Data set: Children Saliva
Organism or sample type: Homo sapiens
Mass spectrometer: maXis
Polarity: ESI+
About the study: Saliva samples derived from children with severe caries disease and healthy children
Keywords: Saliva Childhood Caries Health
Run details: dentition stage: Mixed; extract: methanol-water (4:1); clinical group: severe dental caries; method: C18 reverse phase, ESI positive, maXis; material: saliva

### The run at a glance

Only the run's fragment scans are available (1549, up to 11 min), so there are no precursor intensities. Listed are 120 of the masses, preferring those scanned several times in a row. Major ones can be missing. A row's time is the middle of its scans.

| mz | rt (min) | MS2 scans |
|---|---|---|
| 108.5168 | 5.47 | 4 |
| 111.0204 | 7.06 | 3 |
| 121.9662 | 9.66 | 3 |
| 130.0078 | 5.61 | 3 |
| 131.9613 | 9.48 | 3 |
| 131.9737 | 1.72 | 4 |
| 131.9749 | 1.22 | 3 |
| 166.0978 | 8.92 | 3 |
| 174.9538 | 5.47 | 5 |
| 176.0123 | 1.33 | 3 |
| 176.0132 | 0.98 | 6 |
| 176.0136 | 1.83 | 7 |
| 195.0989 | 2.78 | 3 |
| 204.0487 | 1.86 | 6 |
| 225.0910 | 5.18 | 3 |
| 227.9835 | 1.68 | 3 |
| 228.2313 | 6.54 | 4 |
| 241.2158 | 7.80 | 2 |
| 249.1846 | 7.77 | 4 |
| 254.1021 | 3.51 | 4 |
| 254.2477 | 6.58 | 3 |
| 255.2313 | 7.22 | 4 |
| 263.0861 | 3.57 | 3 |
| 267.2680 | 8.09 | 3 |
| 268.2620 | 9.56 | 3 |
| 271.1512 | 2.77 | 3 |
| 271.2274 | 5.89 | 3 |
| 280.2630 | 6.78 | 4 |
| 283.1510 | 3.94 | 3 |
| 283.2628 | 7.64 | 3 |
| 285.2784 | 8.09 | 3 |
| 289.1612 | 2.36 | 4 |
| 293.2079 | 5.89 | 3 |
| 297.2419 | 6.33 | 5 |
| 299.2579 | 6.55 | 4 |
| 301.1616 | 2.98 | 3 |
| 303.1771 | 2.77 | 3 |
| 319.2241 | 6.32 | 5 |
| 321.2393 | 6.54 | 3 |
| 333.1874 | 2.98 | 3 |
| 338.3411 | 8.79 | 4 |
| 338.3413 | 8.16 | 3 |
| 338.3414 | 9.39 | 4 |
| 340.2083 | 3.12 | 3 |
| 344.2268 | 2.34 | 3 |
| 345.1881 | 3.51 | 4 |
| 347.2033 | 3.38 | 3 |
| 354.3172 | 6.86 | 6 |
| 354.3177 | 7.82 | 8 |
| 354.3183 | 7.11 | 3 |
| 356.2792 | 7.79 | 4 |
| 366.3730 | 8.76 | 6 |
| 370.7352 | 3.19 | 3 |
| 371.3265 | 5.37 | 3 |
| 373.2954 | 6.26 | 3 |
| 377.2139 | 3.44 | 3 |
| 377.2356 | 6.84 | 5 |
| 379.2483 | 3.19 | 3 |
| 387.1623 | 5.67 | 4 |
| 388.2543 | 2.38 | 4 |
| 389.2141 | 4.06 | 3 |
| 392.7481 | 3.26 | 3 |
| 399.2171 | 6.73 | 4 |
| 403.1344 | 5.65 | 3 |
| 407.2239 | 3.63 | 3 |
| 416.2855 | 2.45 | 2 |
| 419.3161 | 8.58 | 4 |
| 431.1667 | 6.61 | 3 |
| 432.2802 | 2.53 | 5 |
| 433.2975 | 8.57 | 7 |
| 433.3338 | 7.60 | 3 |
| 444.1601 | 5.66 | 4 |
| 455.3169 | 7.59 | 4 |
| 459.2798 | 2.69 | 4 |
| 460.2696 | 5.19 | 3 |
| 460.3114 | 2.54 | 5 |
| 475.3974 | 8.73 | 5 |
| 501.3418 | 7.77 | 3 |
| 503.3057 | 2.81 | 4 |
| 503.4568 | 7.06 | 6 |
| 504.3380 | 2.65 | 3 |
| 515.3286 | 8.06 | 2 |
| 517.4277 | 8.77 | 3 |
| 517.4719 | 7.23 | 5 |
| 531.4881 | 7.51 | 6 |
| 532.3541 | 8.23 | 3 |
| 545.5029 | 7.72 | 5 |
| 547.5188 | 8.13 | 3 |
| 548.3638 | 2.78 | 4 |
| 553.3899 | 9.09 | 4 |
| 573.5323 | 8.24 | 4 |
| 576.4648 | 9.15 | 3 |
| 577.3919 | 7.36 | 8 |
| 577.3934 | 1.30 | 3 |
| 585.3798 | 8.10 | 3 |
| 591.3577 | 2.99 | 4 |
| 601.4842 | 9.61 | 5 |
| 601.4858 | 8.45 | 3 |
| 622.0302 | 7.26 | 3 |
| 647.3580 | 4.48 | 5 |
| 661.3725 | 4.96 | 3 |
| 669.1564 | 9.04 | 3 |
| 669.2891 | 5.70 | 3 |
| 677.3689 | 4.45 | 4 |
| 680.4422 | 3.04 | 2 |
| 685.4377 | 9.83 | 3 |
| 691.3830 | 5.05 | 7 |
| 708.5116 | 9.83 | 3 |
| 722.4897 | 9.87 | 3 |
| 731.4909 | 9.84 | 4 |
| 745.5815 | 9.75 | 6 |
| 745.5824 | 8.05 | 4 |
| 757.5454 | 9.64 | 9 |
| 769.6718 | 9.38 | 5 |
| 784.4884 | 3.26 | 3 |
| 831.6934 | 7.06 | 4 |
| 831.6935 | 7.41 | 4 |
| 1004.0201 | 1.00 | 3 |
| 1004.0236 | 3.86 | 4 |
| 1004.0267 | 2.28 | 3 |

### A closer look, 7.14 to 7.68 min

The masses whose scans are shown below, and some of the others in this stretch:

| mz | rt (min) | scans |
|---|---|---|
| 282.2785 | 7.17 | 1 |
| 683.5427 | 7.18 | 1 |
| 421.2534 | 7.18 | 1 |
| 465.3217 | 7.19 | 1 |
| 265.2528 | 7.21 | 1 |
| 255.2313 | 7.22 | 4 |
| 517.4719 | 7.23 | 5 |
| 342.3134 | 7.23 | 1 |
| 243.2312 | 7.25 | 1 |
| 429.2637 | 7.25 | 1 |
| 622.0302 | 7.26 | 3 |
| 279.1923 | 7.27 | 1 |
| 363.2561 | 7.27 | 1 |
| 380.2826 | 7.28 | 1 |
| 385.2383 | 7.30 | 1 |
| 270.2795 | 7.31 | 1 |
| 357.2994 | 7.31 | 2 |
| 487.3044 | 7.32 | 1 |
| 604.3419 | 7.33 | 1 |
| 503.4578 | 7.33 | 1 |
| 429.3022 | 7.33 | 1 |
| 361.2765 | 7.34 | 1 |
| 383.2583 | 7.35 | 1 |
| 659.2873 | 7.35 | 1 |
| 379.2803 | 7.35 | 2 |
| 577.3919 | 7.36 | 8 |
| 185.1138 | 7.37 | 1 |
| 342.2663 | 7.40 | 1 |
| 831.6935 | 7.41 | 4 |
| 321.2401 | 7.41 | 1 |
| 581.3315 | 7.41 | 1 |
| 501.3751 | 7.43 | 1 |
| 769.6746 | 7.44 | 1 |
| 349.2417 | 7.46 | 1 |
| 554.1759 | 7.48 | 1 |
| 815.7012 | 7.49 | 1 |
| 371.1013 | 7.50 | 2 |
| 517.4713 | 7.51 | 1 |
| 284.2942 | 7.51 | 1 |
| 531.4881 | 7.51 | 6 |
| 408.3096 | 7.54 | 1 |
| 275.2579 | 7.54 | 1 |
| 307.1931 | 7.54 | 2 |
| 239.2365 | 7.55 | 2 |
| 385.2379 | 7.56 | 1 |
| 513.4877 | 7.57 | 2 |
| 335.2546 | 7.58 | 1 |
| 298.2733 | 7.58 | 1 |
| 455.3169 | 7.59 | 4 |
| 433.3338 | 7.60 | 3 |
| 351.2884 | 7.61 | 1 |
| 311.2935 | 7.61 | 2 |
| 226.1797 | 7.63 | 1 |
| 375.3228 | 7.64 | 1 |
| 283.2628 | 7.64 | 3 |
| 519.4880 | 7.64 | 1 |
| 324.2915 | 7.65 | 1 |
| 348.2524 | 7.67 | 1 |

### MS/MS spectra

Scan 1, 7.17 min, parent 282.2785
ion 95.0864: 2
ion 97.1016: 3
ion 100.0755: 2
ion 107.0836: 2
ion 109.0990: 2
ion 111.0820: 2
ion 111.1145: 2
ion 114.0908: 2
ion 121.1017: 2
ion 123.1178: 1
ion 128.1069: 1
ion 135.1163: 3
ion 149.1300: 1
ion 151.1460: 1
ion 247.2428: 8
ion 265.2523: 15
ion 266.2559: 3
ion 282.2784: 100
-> Tentatively the lipid FA 18:1 amide (C18H35NO, [M+H]+). Confidence 0.61.
Peaks: 95.0864 C7H11+; 97.1016 C7H13+; 100.0755 C5H10NO+; 114.0908 C6H12NO+; 121.1017 C9H13+; 123.1178 C9H15+; 128.1069 C7H14NO+; 135.1163 C10H15+; 247.2428 C18H31+ (H2O + NH3 lost); 265.2523 C18H33O+ (NH3 lost); 282.2784 C18H36NO+ (precursor)

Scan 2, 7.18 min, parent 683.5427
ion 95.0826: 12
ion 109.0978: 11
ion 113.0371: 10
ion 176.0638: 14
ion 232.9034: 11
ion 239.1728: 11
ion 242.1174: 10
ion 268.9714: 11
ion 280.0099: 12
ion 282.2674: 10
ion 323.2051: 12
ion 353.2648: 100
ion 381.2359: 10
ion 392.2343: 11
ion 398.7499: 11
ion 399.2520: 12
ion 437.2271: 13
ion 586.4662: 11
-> Best ion formula, uncertain: C38H76NaO8+.

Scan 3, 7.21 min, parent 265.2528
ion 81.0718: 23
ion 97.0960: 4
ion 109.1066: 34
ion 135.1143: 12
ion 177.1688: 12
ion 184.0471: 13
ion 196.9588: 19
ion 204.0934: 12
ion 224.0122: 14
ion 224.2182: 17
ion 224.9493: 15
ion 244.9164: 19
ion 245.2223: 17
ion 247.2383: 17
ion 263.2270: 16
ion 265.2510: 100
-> Comes out with scan 1, and together they fit one molecule, C18H35NO, as [M+H]+ there and [M+H-NH3]+ here. That would make the ion C18H33O+.

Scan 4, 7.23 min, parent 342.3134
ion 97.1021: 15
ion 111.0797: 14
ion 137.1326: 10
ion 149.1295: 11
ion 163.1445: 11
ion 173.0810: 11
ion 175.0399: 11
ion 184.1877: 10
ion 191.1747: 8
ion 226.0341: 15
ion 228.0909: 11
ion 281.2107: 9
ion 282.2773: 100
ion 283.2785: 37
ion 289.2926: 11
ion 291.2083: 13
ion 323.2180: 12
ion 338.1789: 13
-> By mass alone: 137.1326 C10H17+, 97.1021 C7H13+.

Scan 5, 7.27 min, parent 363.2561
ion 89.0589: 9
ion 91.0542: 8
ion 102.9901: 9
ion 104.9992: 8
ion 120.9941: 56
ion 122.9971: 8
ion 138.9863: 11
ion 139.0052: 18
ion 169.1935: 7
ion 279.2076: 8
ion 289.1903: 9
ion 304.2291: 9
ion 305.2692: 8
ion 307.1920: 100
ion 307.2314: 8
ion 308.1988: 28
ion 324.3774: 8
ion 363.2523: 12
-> C19H39O4S+; most likely C19H38O4S as [M+H]+. No structure assigned. A better scan would help confirm this. Confidence 0.81.
Peaks: 91.0542 C7H7+; 139.0052 C3H7O4S+; 305.2692 C17H37O4+ (C2H2S lost); 307.1920 C15H31O4S+ (C4H8 lost); 307.2314 C16H35O3S+ (C3H4O lost); 363.2523 C19H39O4S+ (precursor)

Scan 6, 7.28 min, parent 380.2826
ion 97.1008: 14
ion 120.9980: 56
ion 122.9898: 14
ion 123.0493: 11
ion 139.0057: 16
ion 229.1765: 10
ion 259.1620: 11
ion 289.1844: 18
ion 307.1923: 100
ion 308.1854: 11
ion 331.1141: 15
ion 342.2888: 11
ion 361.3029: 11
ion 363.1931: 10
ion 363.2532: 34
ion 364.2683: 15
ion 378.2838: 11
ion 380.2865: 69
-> Comes out with scan 5, and together they fit one molecule, C19H38O4S, as [M+H]+ there and [M+NH4]+ here. The ion is then C19H42NO4S+.

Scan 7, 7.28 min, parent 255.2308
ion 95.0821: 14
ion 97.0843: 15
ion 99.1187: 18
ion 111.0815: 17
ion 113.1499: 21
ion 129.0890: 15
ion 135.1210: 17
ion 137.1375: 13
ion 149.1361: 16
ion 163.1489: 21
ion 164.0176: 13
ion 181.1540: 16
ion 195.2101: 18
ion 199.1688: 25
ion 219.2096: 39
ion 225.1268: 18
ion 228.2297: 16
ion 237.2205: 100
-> Best ion formula, uncertain: C16H31O2+. Some main peaks are unassigned, so the spectrum may be mixed.

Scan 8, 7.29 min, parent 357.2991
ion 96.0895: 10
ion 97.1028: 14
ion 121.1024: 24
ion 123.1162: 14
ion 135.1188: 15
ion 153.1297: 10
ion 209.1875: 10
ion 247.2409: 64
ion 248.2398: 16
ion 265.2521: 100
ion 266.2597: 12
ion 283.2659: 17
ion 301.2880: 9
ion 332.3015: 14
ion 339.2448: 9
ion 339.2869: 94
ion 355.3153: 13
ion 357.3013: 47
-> C21H41O4+; most likely C21H40O4 as [M+H]+. No structure assigned. Confidence 0.82.
Peaks: 123.1162 C9H15+; 247.2409 C18H31+; 265.2521 C18H33O+ (C3H8O3 lost); 339.2869 C21H39O3+ (H2O lost); 357.3013 C21H41O4+ (precursor)

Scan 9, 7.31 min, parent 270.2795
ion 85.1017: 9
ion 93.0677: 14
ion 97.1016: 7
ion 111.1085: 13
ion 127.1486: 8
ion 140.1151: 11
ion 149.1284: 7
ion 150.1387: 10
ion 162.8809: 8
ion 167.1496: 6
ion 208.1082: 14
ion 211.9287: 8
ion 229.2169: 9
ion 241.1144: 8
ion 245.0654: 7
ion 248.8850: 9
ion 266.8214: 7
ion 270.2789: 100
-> Best ion formula, uncertain: C17H36NO+.

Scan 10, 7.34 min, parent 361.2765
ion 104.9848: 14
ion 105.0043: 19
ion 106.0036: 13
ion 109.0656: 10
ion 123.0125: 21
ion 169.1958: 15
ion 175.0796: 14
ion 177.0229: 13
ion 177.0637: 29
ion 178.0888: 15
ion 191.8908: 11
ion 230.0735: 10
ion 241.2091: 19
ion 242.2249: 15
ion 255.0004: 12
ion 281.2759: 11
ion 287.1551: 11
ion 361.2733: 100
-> By mass alone: 169.1958 C12H25+, 109.0656 C7H9O+.

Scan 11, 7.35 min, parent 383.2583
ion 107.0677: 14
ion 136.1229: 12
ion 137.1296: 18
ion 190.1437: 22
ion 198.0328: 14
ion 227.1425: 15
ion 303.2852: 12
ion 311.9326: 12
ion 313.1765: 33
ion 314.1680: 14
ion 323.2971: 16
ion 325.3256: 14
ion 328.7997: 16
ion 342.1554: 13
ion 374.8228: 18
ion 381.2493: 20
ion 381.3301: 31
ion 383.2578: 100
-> Best ion formula, uncertain: C25H35O3+. Some main peaks are unassigned, so the spectrum may be mixed.

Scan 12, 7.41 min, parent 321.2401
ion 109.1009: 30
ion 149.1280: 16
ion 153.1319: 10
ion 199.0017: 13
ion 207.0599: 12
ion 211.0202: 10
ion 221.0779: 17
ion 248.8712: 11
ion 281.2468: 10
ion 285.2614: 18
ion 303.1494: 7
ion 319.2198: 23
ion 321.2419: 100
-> Best ion formula, uncertain: C18H34NaO3+. Another ion of the same compound would help confirm this.

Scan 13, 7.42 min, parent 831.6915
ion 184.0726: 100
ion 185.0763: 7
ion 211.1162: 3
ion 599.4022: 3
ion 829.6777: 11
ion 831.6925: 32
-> C47H96N2O7P+; most likely C47H95N2O7P as [M+H]+. No structure assigned. Confidence 0.79.
Peaks: 184.0726 C5H15NO4P+; 831.6925 C47H96N2O7P+ (precursor)

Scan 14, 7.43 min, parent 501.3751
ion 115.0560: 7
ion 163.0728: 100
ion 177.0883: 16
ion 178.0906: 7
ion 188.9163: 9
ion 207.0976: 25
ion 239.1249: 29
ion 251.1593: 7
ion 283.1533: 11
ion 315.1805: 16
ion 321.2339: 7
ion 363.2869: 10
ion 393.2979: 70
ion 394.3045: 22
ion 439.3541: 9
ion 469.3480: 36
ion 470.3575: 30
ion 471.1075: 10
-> Best ion formula, uncertain: C24H49N6O5+. Confidence 0.51.
Peaks: 163.0728 C6H7N6+; 177.0883 C7H9N6+; 239.1249 C9H15N6O2+; 251.1593 C10H23N2O5+; 283.1533 C15H23O5+; 315.1805 C14H25N3O5+•; 393.2979 C22H39N3O3+•; 469.3480 C23H45N6O4+ (CH4O lost); 470.3575 C23H46N6O4+•

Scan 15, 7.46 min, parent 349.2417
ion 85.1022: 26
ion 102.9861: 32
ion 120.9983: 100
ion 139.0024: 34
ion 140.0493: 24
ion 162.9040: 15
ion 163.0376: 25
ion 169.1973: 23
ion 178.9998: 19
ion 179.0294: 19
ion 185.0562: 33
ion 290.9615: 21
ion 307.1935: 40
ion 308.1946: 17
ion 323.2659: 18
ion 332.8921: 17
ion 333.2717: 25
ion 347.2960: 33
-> Precursor loses C3H6 to 307.1935. By mass alone: 85.1022 C6H13+.

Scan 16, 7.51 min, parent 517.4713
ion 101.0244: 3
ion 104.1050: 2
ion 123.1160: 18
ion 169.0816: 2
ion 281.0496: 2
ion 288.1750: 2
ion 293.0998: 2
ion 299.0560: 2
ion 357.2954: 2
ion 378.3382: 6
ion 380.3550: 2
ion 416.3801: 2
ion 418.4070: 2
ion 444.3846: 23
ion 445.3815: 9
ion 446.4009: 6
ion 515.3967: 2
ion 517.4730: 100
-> Formula candidates: C33H61N2O2+ 0.21.

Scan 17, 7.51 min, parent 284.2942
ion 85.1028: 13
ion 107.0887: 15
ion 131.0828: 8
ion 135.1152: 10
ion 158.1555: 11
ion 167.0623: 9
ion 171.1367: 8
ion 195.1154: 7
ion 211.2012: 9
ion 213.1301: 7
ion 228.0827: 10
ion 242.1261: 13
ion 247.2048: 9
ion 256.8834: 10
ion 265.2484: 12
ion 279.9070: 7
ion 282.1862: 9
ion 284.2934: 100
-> Best ion formula, uncertain: C18H38NO+.

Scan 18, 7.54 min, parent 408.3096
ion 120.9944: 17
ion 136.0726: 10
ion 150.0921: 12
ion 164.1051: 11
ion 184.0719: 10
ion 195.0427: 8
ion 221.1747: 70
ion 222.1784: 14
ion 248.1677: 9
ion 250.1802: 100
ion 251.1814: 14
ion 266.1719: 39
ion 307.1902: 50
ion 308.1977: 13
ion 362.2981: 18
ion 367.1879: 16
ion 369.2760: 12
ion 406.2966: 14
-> Best ion formula, uncertain: C24H42NO4+. A better scan would help confirm this. Confidence 0.83.
Peaks: 150.0921 C9H12NO+; 221.1747 C11H25O4+; 250.1802 C15H24NO2+; 307.1902 C18H27O4+; 308.1977 C18H28O4+•

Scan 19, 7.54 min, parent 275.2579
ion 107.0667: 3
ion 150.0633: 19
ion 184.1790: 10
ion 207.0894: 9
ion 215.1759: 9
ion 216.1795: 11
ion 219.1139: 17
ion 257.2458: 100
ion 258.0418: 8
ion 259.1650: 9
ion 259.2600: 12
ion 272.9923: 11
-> Best ion formula, uncertain: C16H35O3+. May be an in-source fragment. Confidence 0.76.
Peaks: 257.2458 C16H33O2+ (H2O lost)

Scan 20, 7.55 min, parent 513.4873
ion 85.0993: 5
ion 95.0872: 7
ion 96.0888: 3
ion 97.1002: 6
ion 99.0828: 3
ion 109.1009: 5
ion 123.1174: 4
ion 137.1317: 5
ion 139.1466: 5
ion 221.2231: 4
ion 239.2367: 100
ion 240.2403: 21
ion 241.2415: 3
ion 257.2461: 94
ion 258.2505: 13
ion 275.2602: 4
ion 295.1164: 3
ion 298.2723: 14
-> Best ion formula, uncertain: C32H65O4+. A better scan would help confirm this. Confidence 0.82.
Peaks: 97.1002 C7H13+; 109.1009 C8H13+; 123.1174 C9H15+; 137.1317 C10H17+; 239.2367 C16H31O+; 257.2461 C16H33O2+

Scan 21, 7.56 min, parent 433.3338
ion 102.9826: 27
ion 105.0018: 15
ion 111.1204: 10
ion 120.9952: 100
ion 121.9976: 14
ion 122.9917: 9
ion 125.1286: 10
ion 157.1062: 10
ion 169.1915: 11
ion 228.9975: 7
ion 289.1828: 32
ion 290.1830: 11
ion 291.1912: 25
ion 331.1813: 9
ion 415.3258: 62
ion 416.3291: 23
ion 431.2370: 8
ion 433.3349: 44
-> Best ion formula, uncertain: C27H45O4+. The call may need more than this one scan. Some main peaks are unassigned, so the spectrum may be mixed.

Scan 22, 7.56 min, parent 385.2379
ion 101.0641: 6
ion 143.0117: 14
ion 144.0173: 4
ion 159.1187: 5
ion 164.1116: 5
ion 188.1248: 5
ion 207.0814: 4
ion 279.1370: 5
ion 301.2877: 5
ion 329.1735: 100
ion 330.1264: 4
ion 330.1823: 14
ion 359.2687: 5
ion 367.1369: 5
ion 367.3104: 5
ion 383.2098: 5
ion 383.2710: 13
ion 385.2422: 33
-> Best ion formula, uncertain: C24H33O4+. Confidence 0.81.
Peaks: 207.0814 C15H11O+; 329.1735 C20H25O4+ (C4H8 lost); 330.1823 C20H26O4+•

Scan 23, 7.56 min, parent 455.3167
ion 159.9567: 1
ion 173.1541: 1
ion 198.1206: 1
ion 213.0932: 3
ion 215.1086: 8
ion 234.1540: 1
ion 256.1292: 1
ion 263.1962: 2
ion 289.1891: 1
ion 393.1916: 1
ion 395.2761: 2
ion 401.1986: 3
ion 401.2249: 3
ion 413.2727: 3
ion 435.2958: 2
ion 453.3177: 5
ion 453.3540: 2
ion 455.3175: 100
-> Best ion formula, uncertain: C29H43O4+.

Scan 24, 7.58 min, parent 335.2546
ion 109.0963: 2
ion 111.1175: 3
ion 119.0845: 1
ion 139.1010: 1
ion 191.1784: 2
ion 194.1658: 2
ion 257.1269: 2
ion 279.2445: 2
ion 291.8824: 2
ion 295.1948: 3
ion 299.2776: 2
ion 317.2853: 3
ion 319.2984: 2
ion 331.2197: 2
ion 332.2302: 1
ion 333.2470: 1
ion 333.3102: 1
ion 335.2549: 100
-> Best ion formula, uncertain: C19H36NaO3+. Another ion of the same compound would help confirm this.

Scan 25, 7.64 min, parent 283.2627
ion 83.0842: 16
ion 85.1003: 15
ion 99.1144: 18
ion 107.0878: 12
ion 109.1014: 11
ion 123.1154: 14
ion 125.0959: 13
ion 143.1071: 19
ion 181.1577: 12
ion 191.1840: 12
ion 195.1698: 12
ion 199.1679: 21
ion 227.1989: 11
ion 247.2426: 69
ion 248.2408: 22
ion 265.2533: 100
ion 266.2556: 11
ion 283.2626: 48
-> Composition C18H35O2+; not identified further. Confidence 1.00.
Peaks: 85.1003 C6H13+; 109.1014 C8H13+; 125.0959 C8H13O+; 143.1071 C8H15O2+; 181.1577 C12H21O+; 199.1679 C12H23O2+ (C6H12 lost); 227.1989 C14H27O2+ (C4H8 lost); 247.2426 C18H31+ (2 H2O lost); 265.2533 C18H33O+ (H2O lost); 283.2626 C18H35O2+ (precursor)

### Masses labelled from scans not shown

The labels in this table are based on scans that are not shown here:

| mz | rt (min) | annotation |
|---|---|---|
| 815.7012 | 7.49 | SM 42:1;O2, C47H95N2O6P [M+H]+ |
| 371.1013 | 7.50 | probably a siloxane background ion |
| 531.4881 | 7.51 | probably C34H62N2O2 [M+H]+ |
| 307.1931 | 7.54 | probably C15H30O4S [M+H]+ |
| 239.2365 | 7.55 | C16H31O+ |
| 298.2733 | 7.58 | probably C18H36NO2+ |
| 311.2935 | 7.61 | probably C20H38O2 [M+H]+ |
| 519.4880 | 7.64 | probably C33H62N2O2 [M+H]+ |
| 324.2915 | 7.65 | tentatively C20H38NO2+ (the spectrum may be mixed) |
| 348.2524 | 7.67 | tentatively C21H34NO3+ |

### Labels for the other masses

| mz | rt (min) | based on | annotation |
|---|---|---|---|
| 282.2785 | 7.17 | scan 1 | tentatively FA 18:1 amide, C18H35NO [M+H]+, usually a lab contaminant |
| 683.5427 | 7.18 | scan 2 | tentatively C38H76NaO8+ |
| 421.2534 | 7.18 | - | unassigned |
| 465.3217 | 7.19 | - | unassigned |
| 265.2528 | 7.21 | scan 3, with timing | probably [M+H-NH3]+ of the molecule that gives 282.2785 (tentatively FA 18:1 amide), usually a lab contaminant |
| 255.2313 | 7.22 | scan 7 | tentatively C16H31O2+ (the spectrum may be mixed) |
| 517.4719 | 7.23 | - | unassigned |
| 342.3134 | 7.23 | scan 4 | unassigned |
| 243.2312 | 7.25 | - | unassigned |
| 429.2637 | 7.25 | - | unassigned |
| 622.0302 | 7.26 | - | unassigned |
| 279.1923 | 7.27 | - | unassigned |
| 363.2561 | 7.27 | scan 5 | probably C19H38O4S [M+H]+ |
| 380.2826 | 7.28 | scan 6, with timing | probably [M+NH4]+ of the molecule that gives 363.2561 (C19H38O4S) |
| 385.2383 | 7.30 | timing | probably [M+Na]+ of the molecule that gives 363.2561 (C19H38O4S) |
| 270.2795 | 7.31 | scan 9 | tentatively C17H36NO+ |
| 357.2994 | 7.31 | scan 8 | probably C21H40O4 [M+H]+ |
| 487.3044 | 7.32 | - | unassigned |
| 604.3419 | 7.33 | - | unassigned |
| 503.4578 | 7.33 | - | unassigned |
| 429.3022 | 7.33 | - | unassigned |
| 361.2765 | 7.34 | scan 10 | unassigned |
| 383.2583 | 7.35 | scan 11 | tentatively C25H35O3+ (the spectrum may be mixed) |
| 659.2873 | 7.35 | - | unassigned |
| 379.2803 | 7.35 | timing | probably [M+Na]+ of the molecule that gives 357.2994 (C21H40O4) |
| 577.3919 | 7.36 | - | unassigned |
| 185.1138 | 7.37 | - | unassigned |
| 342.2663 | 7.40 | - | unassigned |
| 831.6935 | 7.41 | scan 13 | probably C47H95N2O7P [M+H]+ |
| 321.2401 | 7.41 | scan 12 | tentatively C18H34NaO3+ |
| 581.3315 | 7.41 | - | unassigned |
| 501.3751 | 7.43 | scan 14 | tentatively C24H49N6O5+ |
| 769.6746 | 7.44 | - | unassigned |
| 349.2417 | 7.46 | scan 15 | unassigned |
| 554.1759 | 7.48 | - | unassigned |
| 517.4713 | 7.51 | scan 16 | unassigned |
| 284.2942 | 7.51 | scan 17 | tentatively C18H38NO+ |
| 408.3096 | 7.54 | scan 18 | tentatively C24H42NO4+ |
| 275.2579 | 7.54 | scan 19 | tentatively C16H35O3+ |
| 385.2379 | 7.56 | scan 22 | tentatively C24H33O4+ |
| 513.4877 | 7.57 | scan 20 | tentatively C32H65O4+ |
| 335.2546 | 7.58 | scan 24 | tentatively C19H36NaO3+ |
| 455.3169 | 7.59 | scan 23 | tentatively C29H43O4+ |
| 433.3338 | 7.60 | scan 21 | tentatively C27H45O4+ (the spectrum may be mixed) |
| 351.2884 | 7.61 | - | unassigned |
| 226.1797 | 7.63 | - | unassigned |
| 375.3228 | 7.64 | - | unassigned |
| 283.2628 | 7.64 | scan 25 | C18H35O2+ |

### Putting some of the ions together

- At 7.17 min, 2 masses probably come from one molecule, tentatively FA 18:1 amide (C18H35NO), usually a lab contaminant: 282.2785 [M+H]+ and 265.2528 [M+H-NH3]+.
- At 7.27 min, 3 masses probably come from one molecule, C19H38O4S: 363.2561 [M+H]+, 385.2383 [M+Na]+ and 380.2826 [M+NH4]+.
- At 7.31 min, 2 masses probably come from one molecule, C21H40O4: 357.2994 [M+H]+ and 379.2803 [M+Na]+.